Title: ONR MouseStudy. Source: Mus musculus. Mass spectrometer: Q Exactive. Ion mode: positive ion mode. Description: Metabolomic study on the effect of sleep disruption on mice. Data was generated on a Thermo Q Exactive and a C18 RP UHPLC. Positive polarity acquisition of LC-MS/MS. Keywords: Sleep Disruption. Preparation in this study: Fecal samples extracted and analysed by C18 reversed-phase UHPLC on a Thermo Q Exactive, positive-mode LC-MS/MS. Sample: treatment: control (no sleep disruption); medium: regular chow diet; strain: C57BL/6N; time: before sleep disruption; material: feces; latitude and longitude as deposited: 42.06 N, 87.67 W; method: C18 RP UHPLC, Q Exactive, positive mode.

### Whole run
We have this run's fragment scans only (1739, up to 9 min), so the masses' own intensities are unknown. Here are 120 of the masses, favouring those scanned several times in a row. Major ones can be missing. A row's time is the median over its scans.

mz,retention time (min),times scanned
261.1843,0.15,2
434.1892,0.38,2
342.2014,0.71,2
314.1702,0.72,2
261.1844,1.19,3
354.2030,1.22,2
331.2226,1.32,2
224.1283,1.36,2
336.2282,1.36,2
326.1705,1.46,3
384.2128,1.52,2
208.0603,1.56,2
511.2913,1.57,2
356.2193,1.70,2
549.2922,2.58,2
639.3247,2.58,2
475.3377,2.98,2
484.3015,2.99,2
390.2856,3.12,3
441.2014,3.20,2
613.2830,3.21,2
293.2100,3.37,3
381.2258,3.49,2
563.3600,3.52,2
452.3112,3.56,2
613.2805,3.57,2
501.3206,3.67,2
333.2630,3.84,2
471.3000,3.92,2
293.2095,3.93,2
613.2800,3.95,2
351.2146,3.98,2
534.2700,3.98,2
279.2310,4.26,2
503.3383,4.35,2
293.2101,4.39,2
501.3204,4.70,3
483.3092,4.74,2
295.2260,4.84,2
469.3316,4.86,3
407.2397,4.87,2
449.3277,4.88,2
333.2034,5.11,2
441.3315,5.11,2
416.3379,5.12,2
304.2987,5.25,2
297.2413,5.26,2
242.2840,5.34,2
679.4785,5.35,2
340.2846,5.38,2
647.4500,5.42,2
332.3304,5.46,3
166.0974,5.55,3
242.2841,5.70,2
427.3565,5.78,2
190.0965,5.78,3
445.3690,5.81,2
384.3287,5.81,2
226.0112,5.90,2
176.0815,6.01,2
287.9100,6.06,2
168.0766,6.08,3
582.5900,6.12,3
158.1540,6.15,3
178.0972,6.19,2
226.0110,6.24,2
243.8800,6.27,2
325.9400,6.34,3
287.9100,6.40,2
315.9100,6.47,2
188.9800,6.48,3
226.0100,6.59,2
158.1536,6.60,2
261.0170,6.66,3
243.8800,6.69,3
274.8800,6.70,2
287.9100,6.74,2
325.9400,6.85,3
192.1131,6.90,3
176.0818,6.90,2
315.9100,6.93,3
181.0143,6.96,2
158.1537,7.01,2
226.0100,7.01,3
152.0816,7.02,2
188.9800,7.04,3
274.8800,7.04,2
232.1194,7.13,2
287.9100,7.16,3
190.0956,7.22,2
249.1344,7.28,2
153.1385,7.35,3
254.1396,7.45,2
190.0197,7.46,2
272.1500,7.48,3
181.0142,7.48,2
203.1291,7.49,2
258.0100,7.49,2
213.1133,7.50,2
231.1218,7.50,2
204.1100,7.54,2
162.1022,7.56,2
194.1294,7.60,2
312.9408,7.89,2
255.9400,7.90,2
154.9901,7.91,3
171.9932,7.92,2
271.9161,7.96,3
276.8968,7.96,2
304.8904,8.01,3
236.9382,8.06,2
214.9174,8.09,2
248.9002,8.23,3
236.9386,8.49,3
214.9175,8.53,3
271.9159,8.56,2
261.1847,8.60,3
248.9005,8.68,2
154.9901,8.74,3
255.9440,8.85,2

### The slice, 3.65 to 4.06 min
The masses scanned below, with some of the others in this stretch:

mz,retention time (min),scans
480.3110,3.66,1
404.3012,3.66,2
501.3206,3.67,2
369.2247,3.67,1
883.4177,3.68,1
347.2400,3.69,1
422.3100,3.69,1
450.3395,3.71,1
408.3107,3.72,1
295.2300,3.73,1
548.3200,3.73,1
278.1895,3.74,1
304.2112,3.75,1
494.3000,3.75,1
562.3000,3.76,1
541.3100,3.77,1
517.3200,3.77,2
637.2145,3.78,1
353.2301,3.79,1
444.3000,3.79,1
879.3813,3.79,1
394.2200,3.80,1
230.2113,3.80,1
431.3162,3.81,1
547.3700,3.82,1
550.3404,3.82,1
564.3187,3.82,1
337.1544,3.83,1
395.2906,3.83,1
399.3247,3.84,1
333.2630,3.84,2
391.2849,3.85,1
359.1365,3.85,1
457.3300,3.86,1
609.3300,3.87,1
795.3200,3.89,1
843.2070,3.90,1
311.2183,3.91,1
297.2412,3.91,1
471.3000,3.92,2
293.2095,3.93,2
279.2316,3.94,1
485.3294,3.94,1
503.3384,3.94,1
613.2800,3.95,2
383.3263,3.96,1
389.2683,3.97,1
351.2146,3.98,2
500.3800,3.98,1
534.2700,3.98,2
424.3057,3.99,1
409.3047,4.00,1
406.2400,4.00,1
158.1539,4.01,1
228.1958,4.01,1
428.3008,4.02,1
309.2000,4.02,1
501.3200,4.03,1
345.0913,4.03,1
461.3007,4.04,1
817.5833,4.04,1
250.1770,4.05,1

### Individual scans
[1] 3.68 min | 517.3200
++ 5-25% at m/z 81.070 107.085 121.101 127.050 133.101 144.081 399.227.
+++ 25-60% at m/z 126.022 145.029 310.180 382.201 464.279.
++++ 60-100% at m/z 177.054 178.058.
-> Fragments with one fitting formula: 144.081 C10H10N+, 133.101 C10H13+, 121.101 C9H13+, 107.085 C8H11+, 81.070 C6H9+.

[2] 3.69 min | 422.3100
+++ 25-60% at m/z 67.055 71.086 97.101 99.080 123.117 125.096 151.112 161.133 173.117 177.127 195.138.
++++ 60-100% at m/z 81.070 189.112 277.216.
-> Likely the lipid MG 18:1;O3 (C21H40O7, [M+NH4]+). Confidence 0.84.
Peak assignments:
  m/z 277.216 C18H29O2+
  m/z 195.138 C12H19O2+
  m/z 189.112 C9H17O4+
  m/z 177.127 C12H17O+
  m/z 173.117 C9H17O3+
  m/z 161.133 C12H17+
  m/z 151.112 C10H15O+
  m/z 125.096 C8H13O+
  m/z 123.117 C9H15+
  m/z 99.080 C6H11O+
  m/z 97.101 C7H13+
  m/z 81.070 C6H9+
  m/z 71.086 C5H11+
  m/z 67.055 C5H7+

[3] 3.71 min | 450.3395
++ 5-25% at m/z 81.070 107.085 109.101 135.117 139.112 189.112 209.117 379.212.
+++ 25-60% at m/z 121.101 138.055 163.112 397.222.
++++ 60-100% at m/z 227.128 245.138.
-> Fragments with one fitting formula: 135.117 C10H15+, 121.101 C9H13+, 109.101 C8H13+, 107.085 C8H11+, 81.070 C6H9+.

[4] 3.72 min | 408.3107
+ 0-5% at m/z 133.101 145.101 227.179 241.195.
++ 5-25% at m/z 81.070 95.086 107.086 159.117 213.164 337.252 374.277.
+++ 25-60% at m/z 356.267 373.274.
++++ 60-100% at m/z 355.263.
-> Tentatively 7alpha-hydroxy-3-oxo-5beta-cholan-24-oate, CC(CCC(=O)O)C1CCC2C3C(O)CC4CC(=O)CCC4(C)C3CCC12C or a related isomer (C24H38O4, [M+NH4]+). Confidence 0.69.
Peak assignments:
  m/z 373.274 C24H37O3+ (H2O + NH3 lost)
  m/z 355.263 C24H35O2+ (2 H2O + NH3 lost)
  m/z 337.252 C24H33O+
  m/z 213.164 C16H21+
  m/z 159.117 C12H15+
  m/z 145.101 C11H13+
  m/z 133.101 C10H13+
  m/z 107.086 C8H11+
  m/z 95.086 C7H11+
  m/z 81.070 C6H9+

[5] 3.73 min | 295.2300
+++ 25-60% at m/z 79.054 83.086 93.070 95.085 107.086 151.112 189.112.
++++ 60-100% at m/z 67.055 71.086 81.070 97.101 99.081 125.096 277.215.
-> Fragments with one fitting formula: 95.085 C7H11+, 93.070 C7H9+, 83.086 C6H11+, 81.070 C6H9+, 79.054 C6H7+, 71.086 C5H11+, 67.055 C5H7+.

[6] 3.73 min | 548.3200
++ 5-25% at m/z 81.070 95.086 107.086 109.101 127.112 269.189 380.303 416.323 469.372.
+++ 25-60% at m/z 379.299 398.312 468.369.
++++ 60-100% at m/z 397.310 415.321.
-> Ion formula probably C27H50NO8S+.

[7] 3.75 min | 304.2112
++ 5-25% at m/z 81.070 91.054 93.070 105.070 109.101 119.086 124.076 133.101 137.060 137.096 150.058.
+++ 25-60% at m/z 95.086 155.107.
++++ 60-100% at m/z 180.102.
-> Tentative formulas, best first: C15H30NO5+ 0.37. Fragments with one fitting formula: 133.101 C10H13+, 119.086 C9H11+, 109.101 C8H13+, 105.070 C8H9+, 95.086 C7H11+, 93.070 C7H9+, 91.054 C7H7+, 81.070 C6H9+.

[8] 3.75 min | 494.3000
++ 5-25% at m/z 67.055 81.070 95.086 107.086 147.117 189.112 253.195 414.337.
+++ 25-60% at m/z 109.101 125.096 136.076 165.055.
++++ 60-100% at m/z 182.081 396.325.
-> Losses from the precursor: H3PO4 to 396.325. Fragments with one fitting formula: 147.117 C11H15+, 109.101 C8H13+, 107.086 C8H11+, 95.086 C7H11+, 81.070 C6H9+, 67.055 C5H7+.

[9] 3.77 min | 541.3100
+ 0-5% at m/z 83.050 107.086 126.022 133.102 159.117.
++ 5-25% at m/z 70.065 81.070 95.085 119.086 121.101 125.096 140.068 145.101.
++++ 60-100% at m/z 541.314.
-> Fragments with one fitting formula: 159.117 C12H15+, 145.101 C11H13+, 133.102 C10H13+, 121.101 C9H13+, 119.086 C9H11+, 107.086 C8H11+, 95.085 C7H11+, 81.070 C6H9+, 70.065 C4H8N+. Commonly read as 70.065 (proline immonium), though other structures fit.

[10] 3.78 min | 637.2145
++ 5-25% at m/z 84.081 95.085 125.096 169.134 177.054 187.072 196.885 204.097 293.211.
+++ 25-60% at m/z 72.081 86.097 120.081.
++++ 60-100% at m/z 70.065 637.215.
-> Fragments with one fitting formula: 120.081 C8H10N+, 95.085 C7H11+, 86.097 C5H12N+, 84.081 C5H10N+, 72.081 C4H10N+, 70.065 C4H8N+. Commonly read as 120.081 (phenylalanine immonium), 86.097 (leucine or isoleucine immonium), 70.065 (proline immonium), though other structures fit.

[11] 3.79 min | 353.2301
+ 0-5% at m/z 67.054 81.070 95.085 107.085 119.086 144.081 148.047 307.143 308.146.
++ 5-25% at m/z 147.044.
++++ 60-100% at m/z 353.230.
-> Ion formula probably C18H34NaO5+. This scan alone may not settle the call.

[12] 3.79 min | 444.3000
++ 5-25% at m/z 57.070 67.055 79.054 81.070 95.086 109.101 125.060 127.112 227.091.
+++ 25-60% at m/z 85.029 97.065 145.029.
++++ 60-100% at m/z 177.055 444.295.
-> Fragments with one fitting formula: 109.101 C8H13+, 95.086 C7H11+, 85.029 C4H5O2+, 81.070 C6H9+, 79.054 C6H7+, 67.055 C5H7+, 57.070 C4H9+.

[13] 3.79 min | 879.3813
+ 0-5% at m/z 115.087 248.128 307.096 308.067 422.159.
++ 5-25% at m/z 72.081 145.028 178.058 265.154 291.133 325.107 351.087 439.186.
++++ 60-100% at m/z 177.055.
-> C48H55N4O12+; most likely C48H54N4O12 as [M+H]+. No structure assigned. Confidence 0.89.
Peak assignments:
  m/z 439.186 C24H27N2O6+
  m/z 308.067 C16H10N3O4+
  m/z 291.133 C15H19N2O4+
  m/z 265.154 C14H21N2O3+
  m/z 248.128 C14H18NO3+
  m/z 177.055 C10H9O3+
  m/z 145.028 C9H5O2+
  m/z 115.087 C5H11N2O+
  m/z 72.081 C4H10N+

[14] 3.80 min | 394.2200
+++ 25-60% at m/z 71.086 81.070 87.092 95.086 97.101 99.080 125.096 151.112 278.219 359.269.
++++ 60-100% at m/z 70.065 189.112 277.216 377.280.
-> Fragments with one fitting formula: 97.101 C7H13+, 95.086 C7H11+, 87.092 C4H11N2+, 81.070 C6H9+, 71.086 C5H11+, 70.065 C4H8N+. Commonly read as 70.065 (proline immonium), though other structures fit.

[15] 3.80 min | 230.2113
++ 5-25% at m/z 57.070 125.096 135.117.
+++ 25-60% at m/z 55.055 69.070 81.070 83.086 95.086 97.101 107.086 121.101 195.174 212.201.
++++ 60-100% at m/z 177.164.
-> C13H28NO2+; most likely C13H27NO2 as [M+H]+. No structure assigned. Confidence 0.81.
Peak assignments:
  m/z 212.201 C13H26NO+ (H2O lost)
  m/z 195.174 C13H23O+ (H2O + NH3 lost)
  m/z 177.164 C13H21+ (2 H2O + NH3 lost)
  m/z 135.117 C10H15+
  m/z 125.096 C8H13O+
  m/z 121.101 C9H13+
  m/z 107.086 C8H11+
  m/z 97.101 C7H13+
  m/z 95.086 C7H11+
  m/z 83.086 C6H11+
  m/z 81.070 C6H9+
  m/z 69.070 C5H9+
  m/z 57.070 C4H9+
  m/z 55.055 C4H7+
Possible structures for C13H27NO2 [M+H]+ (probability):
  NC(=O)CCCCCCCCCCCCO (in silico): 7%
  13-amino-tridecanoic acid, NCCCCCCCCCCCCC(=O)O: 5%
  12-aminotridecanoic acid, CC(N)CCCCCCCCCCC(=O)O: 5%
  something else: 83%

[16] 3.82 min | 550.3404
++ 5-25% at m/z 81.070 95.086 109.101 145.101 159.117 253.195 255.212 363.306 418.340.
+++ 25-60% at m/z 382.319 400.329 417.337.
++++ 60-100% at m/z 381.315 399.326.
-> C27H52NO8S+; most likely C27H48O8S as [M+NH4]+. No structure assigned.

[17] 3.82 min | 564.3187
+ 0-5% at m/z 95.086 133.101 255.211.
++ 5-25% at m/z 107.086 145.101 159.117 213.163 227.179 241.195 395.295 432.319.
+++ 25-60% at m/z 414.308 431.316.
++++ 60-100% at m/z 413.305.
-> C27H50NO9S+; most likely C27H46O9S as [M+NH4]+. No structure assigned.

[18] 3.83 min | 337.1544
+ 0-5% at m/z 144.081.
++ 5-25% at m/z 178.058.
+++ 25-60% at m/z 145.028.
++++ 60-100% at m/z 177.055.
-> Likely COc1cc(C=CC(=O)NCCc2c[nH]c3ccccc23)ccc1O (C20H20N2O3, [M+H]+). Confidence 0.76.
Peak assignments:
  m/z 177.055 C10H9O3+ feruloyl acylium
  m/z 145.028 C9H5O2+
Possible structures for C20H20N2O3 [M+H]+ (probability):
  COc1cc(C=CC(=O)NCCc2c[nH]c3ccccc23)ccc1O: 76%
  something else: 24%

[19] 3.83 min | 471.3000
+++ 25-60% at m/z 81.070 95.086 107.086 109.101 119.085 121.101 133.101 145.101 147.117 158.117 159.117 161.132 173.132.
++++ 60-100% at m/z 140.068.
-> Fragments with one fitting formula: 173.132 C13H17+, 161.132 C12H17+, 159.117 C12H15+, 147.117 C11H15+, 145.101 C11H13+, 133.101 C10H13+, 121.101 C9H13+, 119.085 C9H11+, 109.101 C8H13+, 107.086 C8H11+, 95.086 C7H11+, 81.070 C6H9+.

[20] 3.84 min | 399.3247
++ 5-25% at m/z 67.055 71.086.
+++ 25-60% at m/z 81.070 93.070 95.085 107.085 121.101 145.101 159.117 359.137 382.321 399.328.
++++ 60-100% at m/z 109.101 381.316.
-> Losses from the precursor: H2O to 381.316. Fragments with one fitting formula: 159.117 C12H15+, 145.101 C11H13+, 121.101 C9H13+, 109.101 C8H13+, 107.085 C8H11+, 95.085 C7H11+, 93.070 C7H9+, 81.070 C6H9+, 71.086 C5H11+, 67.055 C5H7+.

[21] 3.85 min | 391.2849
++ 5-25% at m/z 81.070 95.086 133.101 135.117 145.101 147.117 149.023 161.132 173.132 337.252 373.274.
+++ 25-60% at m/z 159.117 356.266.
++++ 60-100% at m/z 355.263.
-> [M+H-H2O]+ of C24H40O5; probably cholic acid, CC(CCC(=O)O)C1CCC2C3C(O)CC4CC(O)CCC4(C)C3CC(O)C12C or a near isomer. Confidence 0.73.
Peak assignments:
  m/z 373.274 C24H37O3+ (H2O lost)
  m/z 355.263 C24H35O2+ (2 H2O lost)
  m/z 337.252 C24H33O+ (3 H2O lost)
  m/z 173.132 C13H17+
  m/z 161.132 C12H17+
  m/z 159.117 C12H15+
  m/z 149.023 C8H5O3+
  m/z 147.117 C11H15+
  m/z 145.101 C11H13+
  m/z 135.117 C10H15+
  m/z 133.101 C10H13+
  m/z 95.086 C7H11+
  m/z 81.070 C6H9+
Possible structures (probability):
  cholic acid, CC(CCC(=O)O)C1CCC2C3C(O)CC4CC(O)CCC4(C)C3CC(O)C12C as [M+H-H2O]+: 35%
  CC(CCC(=O)O)C1CCC2C3CCC4CC(O)CCC4(C)C34OC4CC12C as [M+H]+: 4%
  3beta-Hydroxy-11-oxo-5beta-cholan-24-oic Acid, CC(CCC(=O)O)C1CCC2C3CCC4CC(O)CCC4(C)C3C(=O)CC12C as [M+H]+: 4%
  CC(CCC(=O)O)C1CCC2C3C(O)CC4CC(O)CCC4(C)C3C(O)CC12C as [M+H-H2O]+: 4%
  3alpha,12alpha,15alpha-Trihydroxy-5beta-cholan-24-oic Acid, CC(CCC(=O)O)C1CC(O)C2C3CCC4CC(O)CCC4(C)C3CC(O)C12C as [M+H-H2O]+: 4%
  something else: 49%

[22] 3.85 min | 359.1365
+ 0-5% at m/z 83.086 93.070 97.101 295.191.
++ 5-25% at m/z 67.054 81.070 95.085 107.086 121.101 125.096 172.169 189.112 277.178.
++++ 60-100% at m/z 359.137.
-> Appears at about the same time as scan 18, and the two masses fit one molecule, C20H20N2O3, as [M+H]+ there and [M+Na]+ here. Likely COc1cc(C=CC(=O)NCCc2c[nH]c3ccccc23)ccc1O (C20H20N2O3, [M+Na]+). Another ion of the same compound would help confirm this. Confidence 0.71.
Peak assignments:
  m/z 359.137 C20H20N2NaO3+ (precursor)
  m/z 125.096 C8H13O+
  m/z 121.101 C9H13+
  m/z 107.086 C8H11+
  m/z 97.101 C7H13+
  m/z 95.085 C7H11+
  m/z 93.070 C7H9+
  m/z 83.086 C6H11+
  m/z 81.070 C6H9+
  m/z 67.054 C5H7+

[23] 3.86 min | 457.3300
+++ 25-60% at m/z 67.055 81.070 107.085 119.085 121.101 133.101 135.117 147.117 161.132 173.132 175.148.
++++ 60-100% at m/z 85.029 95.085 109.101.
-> Fragments with one fitting formula: 173.132 C13H17+, 161.132 C12H17+, 147.117 C11H15+, 135.117 C10H15+, 133.101 C10H13+, 121.101 C9H13+, 119.085 C9H11+, 109.101 C8H13+, 107.085 C8H11+, 95.085 C7H11+, 85.029 C4H5O2+, 81.070 C6H9+, 67.055 C5H7+.

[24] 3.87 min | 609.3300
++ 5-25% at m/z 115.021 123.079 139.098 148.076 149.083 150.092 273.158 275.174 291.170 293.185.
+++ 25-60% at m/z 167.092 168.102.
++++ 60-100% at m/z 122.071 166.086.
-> C33H45N4O7+; most likely C33H44N4O7 as [M+H]+. No structure assigned. This scan alone may not settle the call. Confidence 0.76.
Peak assignments:
  m/z 293.185 C16H25N2O3+
  m/z 291.170 C16H23N2O3+
  m/z 275.174 C16H23N2O2+
  m/z 168.102 C9H14NO2+
  m/z 166.086 C9H12NO2+
  m/z 150.092 C9H12NO+
  m/z 149.083 C7H9N4+
  m/z 148.076 C9H10NO+
  m/z 139.098 C6H11N4+
  m/z 123.079 C8H11O+
  m/z 122.071 C6H8N3+

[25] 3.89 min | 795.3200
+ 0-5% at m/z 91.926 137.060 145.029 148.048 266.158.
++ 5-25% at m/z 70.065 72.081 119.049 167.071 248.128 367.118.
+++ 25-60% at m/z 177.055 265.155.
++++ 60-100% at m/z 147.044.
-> Fragments with one fitting formula: 72.081 C4H10N+, 70.065 C4H8N+.

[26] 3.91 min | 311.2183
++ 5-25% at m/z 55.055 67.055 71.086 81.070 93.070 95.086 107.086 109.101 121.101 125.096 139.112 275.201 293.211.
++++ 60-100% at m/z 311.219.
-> Fragments with one fitting formula: 109.101 C8H13+, 107.086 C8H11+, 95.086 C7H11+, 93.070 C7H9+, 81.070 C6H9+, 71.086 C5H11+, 67.055 C5H7+, 55.055 C4H7+.

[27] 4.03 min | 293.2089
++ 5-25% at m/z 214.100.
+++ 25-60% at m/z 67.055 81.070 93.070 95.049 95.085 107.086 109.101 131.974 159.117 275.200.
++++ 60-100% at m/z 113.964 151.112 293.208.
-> Fragments with one fitting formula: 109.101 C8H13+, 95.085 C7H11+, 93.070 C7H9+, 81.070 C6H9+, 67.055 C5H7+.

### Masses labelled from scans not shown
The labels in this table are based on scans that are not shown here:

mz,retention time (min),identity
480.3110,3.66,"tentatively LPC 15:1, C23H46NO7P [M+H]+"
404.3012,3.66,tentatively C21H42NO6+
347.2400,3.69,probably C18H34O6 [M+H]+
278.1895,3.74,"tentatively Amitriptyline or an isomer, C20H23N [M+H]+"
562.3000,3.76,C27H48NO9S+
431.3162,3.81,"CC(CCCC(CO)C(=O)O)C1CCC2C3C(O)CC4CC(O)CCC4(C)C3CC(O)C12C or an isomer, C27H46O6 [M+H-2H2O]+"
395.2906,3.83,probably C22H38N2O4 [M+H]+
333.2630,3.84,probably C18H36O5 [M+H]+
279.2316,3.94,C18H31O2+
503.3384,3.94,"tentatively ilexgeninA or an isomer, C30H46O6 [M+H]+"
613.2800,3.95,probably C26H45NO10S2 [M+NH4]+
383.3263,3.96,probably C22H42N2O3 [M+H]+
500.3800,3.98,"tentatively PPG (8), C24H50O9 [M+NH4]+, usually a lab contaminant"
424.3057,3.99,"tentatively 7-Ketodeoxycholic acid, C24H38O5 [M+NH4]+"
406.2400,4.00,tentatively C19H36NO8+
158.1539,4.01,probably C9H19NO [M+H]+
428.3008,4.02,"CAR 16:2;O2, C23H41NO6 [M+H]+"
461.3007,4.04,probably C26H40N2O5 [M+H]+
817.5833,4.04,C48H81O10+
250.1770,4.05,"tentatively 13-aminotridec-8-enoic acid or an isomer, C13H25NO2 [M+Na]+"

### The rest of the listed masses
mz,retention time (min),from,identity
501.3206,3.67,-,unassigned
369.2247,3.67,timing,probably [M+Na]+ of the molecule that gives 347.2400 (C18H34O6)
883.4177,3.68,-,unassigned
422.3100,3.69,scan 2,"likely MG 18:1;O3, C21H40O7 [M+NH4]+"
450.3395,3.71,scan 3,unassigned
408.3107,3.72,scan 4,"tentatively 7alpha-hydroxy-3-oxo-5beta-cholan-24-oate or an isomer, C24H38O4 [M+NH4]+"
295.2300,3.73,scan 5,unassigned
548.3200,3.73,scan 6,tentatively C27H50NO8S+
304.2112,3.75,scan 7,unassigned
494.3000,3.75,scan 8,unassigned
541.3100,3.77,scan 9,unassigned
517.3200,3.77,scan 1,unassigned
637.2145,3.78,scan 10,unassigned
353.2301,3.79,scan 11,tentatively C18H34NaO5+
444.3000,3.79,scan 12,unassigned
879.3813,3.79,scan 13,probably C48H54N4O12 [M+H]+
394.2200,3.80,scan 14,unassigned
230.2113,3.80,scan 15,probably C13H27NO2 [M+H]+
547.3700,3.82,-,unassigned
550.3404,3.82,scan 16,probably C27H48O8S [M+NH4]+
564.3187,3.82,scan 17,probably C27H46O9S [M+NH4]+
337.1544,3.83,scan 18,"likely COc1cc(C=CC(=O)NCCc2c[nH]c3ccccc23)ccc1O, C20H20N2O3 [M+H]+"
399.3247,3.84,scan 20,unassigned
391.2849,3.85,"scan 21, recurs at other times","likely cholic acid or an isomer, C24H40O5 [M+H-H2O]+ (perhaps background, or a peak's tail)"
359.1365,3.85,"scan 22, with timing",probably [M+Na]+ of the molecule that gives 337.1544 (likely COc1cc(C=CC(=O)NCCc2c[nH]c3ccccc23)ccc1O)
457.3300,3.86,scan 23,unassigned
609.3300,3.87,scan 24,probably C33H44N4O7 [M+H]+
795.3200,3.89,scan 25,unassigned
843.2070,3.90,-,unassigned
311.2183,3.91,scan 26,unassigned
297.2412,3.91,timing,probably [M+H-2H2O]+ of the molecule that gives 333.2630 (C18H36O5)
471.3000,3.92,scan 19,unassigned
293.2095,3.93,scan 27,unassigned
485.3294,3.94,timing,probably [M+H-H2O]+ of the molecule that gives 503.3384 (tentatively ilexgeninA or an isomer)
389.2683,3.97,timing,probably [M+H-H2O]+ of the molecule that gives 424.3057 (tentatively 7-Ketodeoxycholic acid)
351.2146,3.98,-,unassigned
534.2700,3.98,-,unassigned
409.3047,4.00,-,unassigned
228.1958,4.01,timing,probably [M+H]+ of the molecule that gives 250.1770 (tentatively 13-aminotridec-8-enoic acid or an isomer)
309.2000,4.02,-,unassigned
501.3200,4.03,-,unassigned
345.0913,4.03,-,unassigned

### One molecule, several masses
- At 3.69 min, 2 masses probably come from one molecule, C18H34O6: 347.2400 [M+H]+ and 369.2247 [M+Na]+.
- At 3.83 min, 2 masses probably come from one molecule, likely COc1cc(C=CC(=O)NCCc2c[nH]c3ccccc23)ccc1O (C20H20N2O3): 337.1544 [M+H]+ and 359.1365 [M+Na]+.
- At 3.84 min, 2 masses probably come from one molecule, C18H36O5: 333.2630 [M+H]+ and 297.2412 [M+H-2H2O]+.
- At 3.94 min, 2 masses probably come from one molecule, tentatively ilexgeninA or an isomer (C30H46O6): 503.3384 [M+H]+ and 485.3294 [M+H-H2O]+.
- At 3.99 min, 2 masses probably come from one molecule, tentatively 7-Ketodeoxycholic acid (C24H38O5): 424.3057 [M+NH4]+ and 389.2683 [M+H-H2O]+.
- At 4.05 min, 2 masses probably come from one molecule, tentatively 13-aminotridec-8-enoic acid or an isomer (C13H25NO2): 250.1770 [M+Na]+ and 228.1958 [M+H]+.